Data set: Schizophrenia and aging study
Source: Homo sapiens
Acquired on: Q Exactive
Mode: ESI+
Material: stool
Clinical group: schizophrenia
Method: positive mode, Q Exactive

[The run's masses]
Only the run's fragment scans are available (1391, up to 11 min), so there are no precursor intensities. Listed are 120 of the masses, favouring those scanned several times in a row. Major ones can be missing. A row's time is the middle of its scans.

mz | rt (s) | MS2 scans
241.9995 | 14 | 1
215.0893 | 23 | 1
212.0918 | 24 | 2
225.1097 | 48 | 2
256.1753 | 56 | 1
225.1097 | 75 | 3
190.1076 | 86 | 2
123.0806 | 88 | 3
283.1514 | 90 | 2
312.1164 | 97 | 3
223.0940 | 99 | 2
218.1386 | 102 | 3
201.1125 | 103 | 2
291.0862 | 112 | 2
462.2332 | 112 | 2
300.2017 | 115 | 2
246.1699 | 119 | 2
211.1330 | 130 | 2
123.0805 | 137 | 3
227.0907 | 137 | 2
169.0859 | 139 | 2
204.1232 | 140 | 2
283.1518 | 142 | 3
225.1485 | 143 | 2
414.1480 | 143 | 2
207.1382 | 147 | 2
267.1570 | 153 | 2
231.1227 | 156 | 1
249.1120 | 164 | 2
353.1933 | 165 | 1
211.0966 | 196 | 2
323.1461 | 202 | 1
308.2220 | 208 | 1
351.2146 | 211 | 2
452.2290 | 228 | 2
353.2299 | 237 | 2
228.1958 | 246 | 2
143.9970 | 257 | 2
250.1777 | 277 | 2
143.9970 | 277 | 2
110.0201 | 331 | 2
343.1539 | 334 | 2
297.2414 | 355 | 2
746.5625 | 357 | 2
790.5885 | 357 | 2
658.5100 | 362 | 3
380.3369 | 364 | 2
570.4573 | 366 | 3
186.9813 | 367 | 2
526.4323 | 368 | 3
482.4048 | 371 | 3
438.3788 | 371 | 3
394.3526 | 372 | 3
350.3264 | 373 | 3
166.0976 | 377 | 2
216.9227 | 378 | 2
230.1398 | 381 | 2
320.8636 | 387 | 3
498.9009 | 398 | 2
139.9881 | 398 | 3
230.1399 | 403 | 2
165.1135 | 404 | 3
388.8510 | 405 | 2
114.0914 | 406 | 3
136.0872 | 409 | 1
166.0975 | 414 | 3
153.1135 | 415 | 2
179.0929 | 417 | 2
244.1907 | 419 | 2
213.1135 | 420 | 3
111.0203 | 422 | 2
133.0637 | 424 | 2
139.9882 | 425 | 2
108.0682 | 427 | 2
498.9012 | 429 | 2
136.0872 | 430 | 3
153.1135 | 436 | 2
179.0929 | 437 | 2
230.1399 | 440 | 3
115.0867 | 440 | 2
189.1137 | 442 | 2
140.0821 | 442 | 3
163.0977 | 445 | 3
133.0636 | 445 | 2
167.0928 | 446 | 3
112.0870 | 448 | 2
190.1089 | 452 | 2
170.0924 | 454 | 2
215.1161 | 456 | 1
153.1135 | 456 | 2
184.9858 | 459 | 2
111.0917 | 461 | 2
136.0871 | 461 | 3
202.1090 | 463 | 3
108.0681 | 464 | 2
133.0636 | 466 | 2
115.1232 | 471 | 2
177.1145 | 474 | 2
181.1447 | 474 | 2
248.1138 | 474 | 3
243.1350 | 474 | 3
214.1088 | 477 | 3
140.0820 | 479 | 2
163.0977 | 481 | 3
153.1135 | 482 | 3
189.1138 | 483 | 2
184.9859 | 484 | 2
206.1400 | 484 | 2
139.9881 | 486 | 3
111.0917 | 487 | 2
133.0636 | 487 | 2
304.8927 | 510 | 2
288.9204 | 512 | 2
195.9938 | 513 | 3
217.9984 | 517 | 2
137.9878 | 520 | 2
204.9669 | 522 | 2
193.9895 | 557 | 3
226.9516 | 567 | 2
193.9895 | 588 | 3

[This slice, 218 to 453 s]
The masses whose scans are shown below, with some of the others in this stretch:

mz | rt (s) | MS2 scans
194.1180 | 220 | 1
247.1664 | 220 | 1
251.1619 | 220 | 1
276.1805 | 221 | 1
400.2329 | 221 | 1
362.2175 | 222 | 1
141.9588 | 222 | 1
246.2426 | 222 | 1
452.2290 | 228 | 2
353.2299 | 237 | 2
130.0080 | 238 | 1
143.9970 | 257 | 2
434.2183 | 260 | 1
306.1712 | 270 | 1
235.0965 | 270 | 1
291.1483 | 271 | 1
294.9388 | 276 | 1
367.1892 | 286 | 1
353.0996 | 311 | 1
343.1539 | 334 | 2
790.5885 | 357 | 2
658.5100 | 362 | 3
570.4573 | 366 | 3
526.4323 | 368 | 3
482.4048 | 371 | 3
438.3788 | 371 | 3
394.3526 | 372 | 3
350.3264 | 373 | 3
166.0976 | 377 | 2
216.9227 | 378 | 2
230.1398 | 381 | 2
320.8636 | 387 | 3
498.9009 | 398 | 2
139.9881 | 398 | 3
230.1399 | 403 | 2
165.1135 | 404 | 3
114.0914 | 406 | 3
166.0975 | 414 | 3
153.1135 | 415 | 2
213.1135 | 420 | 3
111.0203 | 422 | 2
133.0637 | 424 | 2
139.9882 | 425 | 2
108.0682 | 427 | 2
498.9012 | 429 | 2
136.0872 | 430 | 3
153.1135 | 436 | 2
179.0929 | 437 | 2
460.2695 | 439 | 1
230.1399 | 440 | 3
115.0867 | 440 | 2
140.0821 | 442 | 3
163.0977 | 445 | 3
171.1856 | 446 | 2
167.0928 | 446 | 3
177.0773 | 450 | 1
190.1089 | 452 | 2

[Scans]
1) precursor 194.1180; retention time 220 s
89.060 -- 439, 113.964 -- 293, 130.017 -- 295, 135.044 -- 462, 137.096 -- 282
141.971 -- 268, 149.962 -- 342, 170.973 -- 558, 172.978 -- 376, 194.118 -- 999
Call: Tentative composition C11H16NO2+. A better scan would help confirm this. Much of the strong signal is not assigned to this ion.

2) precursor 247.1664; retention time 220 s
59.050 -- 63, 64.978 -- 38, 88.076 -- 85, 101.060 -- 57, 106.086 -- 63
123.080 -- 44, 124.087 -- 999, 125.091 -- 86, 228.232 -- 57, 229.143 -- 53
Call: Tentative composition C12H19N6+. A better scan would help confirm this.
Fragment ions: 124.087 = C6H10N3+

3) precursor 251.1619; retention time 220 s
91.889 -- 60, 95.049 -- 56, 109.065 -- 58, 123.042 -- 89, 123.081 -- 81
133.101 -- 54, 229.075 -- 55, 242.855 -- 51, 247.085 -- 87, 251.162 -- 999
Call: Ion formula C13H24NaO3+; adduct and structure open. A better scan would help confirm this.
Fragment ions: 95.049 = C6H7O+; 109.065 = C7H9O+; 123.042 = C5H8NaO2+; 123.081 = C8H11O+; 133.101 = C10H13+; 251.162 = C13H24NaO3+ (precursor)

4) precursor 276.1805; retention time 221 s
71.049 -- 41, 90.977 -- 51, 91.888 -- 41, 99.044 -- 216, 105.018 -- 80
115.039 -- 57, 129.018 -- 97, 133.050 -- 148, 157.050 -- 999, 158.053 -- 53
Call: Low-mass fragments fit 133.050 C5H9O4+, 115.039 C5H7O3+, 105.018 C3H5O4+, 99.044 C5H7O2+.

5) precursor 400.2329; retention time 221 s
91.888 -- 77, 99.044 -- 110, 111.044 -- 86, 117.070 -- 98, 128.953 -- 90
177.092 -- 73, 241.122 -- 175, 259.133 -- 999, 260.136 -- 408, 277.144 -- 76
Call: Tentative composition C20H34NO7+. A better scan would help confirm this. Much of the strong signal is not assigned to this ion.

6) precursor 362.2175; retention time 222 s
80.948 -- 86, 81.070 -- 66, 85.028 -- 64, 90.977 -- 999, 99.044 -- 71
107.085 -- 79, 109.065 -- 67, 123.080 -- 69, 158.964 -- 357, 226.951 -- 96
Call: Ion formula C17H32NO7+; adduct and structure open. A better scan would help confirm this. Much of the strong signal is not assigned to this ion.

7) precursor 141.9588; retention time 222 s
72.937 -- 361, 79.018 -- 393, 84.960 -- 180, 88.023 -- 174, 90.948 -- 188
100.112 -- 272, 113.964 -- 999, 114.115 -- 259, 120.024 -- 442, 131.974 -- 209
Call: Reads as iron adduct ion (FeC3H4NO2+).

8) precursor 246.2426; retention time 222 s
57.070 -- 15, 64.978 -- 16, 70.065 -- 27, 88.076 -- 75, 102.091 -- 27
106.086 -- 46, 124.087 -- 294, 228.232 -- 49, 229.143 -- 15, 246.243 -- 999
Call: Ion formula C14H32NO2+; adduct and structure open.

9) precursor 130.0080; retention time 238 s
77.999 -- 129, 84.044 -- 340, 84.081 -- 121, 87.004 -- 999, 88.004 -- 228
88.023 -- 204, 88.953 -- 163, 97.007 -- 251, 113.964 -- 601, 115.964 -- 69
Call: Unassigned.

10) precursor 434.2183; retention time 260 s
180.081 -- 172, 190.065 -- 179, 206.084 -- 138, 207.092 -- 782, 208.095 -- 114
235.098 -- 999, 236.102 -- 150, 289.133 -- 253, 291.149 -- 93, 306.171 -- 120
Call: Ion formula C24H28N5O3+; adduct and structure open.
Fragment ions: 180.081 = C13H10N+; 190.065 = C14H8N+; 206.084 = C14H10N2+•; 207.092 = C14H11N2+; 235.098 = C14H11N4+; 289.133 = C19H17N2O+; 291.149 = C19H19N2O+; 306.171 = C18H20N5+

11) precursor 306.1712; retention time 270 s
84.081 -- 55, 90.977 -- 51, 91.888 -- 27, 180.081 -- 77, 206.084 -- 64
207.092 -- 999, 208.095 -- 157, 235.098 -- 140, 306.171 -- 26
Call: Ion C18H20N5+, likely [M+H]+ of C18H19N5; structure open.
Structure candidates for C18H19N5 [M+H]+, most likely first: C=CCN(C)Cc1ccc(-c2ccccc2-c2nn[nH]n2)cc1 (in silico) (0.06); CC(C)C=NCc1ccc(-c2ccccc2-c2nn[nH]n2)cc1 (0.05); none of these (0.89)
Fragment ions: 84.081 = C5H10N+; 180.081 = C13H10N+; 207.092 = C14H11N2+ (C4H9N3 lost); 235.098 = C14H11N4+ (C4H9N lost); 306.171 = C18H20N5+ (precursor)

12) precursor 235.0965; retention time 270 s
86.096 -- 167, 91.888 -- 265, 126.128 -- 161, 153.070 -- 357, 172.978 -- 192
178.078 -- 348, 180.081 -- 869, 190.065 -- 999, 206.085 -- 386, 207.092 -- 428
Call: Low-mass fragments fit 86.096 C5H12N+. Possible markers: 86.096 (leucine or isoleucine immonium).

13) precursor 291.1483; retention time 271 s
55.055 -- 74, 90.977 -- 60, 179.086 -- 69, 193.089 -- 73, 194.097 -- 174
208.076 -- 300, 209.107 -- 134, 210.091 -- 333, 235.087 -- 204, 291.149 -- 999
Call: Mass differences fit C4H8 to 235.087. Low-mass fragments fit 55.055 C4H7+. Formula candidates: C19H19N2O+, score 0.49.

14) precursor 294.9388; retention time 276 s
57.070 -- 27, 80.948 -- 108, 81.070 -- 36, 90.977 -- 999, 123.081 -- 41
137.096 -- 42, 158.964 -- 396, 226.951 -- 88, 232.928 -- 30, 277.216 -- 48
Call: Likely salt cluster ion.

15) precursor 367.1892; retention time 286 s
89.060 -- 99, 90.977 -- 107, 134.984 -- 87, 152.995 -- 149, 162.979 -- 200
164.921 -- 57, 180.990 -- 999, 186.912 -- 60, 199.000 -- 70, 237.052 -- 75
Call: Ion C16H32O7P+, likely [M+H]+ of C16H31O7P; structure open. Class: Organic phosphonic acids and derivatives.
Structure candidates for C16H31O7P [M+H]+, most likely first: CCCCOC(=O)CC(C(=O)O)P(=O)(OCCCC)OCCCC (in silico) (0.07); CCCCOC(=O)CC(C(=O)OCCCC)P(=O)(OCC)OCC (in silico) (0.05); none of these (0.88)
Fragment ions: 89.060 = C4H9O2+; 134.984 = C3H4O4P+; 152.995 = C3H6O5P+; 162.979 = C4H4O5P+; 180.990 = C4H6O6P+; 199.000 = C4H8O7P+; 237.052 = C8H14O6P+

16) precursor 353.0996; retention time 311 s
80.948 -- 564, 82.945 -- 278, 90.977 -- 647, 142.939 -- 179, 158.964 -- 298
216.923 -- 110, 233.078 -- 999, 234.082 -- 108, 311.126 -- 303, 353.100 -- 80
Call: Ion C18H18NaO6+, likely [M+Na]+ of C18H18O6; structure open. Much of the strong signal is not assigned to this ion.

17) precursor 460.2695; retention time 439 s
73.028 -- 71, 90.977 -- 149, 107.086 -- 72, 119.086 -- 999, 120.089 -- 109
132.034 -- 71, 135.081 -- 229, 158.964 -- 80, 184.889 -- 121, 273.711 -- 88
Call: Low-mass fragments fit 135.081 C9H11O+, 119.086 C9H11+, 107.086 C8H11+, 73.028 C3H5O2+. Formula candidates: C26H38NO6+, score 0.12.

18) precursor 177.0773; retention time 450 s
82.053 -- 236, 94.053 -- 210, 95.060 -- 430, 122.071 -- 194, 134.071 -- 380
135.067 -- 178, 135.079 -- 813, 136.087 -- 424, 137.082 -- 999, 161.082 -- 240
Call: Tentative composition C8H9N4O+.
Fragment ions: 94.053 = C5H6N2+•; 95.060 = C5H7N2+ (C3H2N2O lost); 122.071 = C6H8N3+ (C2HNO lost); 134.071 = C7H8N3+ (HNCO lost); 135.067 = C6H7N4+ (C2H2O lost); 135.079 = C7H9N3+•

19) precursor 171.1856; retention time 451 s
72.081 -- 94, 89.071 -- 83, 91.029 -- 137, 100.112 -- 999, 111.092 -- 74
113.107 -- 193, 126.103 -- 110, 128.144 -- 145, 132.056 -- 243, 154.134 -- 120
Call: Ion C10H23N2+, likely [M+H]+ of C10H22N2; structure open.
Fragment ions: 72.081 = C4H10N+ (C6H13N lost); 100.112 = C6H14N+ (C4H9N lost); 113.107 = C6H13N2+ (C4H10 lost); 128.144 = C8H18N+ (C2H5N lost)

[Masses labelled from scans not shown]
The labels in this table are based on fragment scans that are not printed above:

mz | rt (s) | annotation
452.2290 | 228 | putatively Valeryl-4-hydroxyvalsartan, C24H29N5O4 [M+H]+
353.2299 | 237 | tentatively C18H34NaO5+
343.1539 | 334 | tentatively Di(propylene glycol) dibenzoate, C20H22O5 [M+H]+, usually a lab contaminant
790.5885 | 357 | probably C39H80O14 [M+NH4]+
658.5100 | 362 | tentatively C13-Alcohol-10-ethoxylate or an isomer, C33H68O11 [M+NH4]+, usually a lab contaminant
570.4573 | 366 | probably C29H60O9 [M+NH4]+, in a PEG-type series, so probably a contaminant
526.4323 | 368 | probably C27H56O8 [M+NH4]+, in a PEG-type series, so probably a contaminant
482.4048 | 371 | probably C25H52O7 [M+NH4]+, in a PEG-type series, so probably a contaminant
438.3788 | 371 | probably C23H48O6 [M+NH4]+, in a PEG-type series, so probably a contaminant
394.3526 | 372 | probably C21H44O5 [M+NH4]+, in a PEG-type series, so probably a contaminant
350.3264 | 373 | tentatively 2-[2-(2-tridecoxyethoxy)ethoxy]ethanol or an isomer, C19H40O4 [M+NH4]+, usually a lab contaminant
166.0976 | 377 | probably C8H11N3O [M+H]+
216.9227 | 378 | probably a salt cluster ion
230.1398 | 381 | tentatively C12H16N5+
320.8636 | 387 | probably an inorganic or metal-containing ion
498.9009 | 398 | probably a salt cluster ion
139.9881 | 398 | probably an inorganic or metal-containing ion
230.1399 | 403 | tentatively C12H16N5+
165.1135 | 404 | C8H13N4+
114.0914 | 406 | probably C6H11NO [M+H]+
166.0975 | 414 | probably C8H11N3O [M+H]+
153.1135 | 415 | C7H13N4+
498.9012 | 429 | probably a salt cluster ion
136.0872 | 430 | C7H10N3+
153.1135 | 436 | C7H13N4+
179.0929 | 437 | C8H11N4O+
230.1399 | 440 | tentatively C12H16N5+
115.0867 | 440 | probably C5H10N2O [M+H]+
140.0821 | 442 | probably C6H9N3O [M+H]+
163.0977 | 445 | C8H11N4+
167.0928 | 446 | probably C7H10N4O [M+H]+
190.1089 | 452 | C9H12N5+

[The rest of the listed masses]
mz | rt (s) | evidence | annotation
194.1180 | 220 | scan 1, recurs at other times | tentatively C11H16NO2+ (the spectrum may be mixed) (perhaps background, or a peak's tail)
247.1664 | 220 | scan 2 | tentatively C12H19N6+
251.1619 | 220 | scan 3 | probably C13H24NaO3+
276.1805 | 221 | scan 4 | no label
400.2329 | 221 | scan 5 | tentatively C20H34NO7+ (the spectrum may be mixed)
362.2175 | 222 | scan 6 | probably C17H32NO7+ (the spectrum may be mixed)
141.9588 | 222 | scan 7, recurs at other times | probably an iron adduct ion (perhaps background, or a peak's tail)
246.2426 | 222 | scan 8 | probably C14H32NO2+
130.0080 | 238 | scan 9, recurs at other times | no label (perhaps background, or a peak's tail)
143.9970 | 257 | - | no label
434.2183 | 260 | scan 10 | C24H28N5O3+
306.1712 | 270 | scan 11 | probably C18H19N5 [M+H]+
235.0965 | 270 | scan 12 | no label
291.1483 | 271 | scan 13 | no label
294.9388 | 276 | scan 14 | probably a salt cluster ion
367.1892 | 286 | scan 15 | probably C16H31O7P [M+H]+
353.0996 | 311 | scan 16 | probably C18H18O6 [M+Na]+ (the spectrum may be mixed)
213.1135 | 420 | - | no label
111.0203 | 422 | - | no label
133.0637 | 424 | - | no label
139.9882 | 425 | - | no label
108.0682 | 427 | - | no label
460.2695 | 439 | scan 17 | no label
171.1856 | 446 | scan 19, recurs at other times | probably C10H22N2 [M+H]+ (perhaps background, or a peak's tail)
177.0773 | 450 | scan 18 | tentatively C8H9N4O+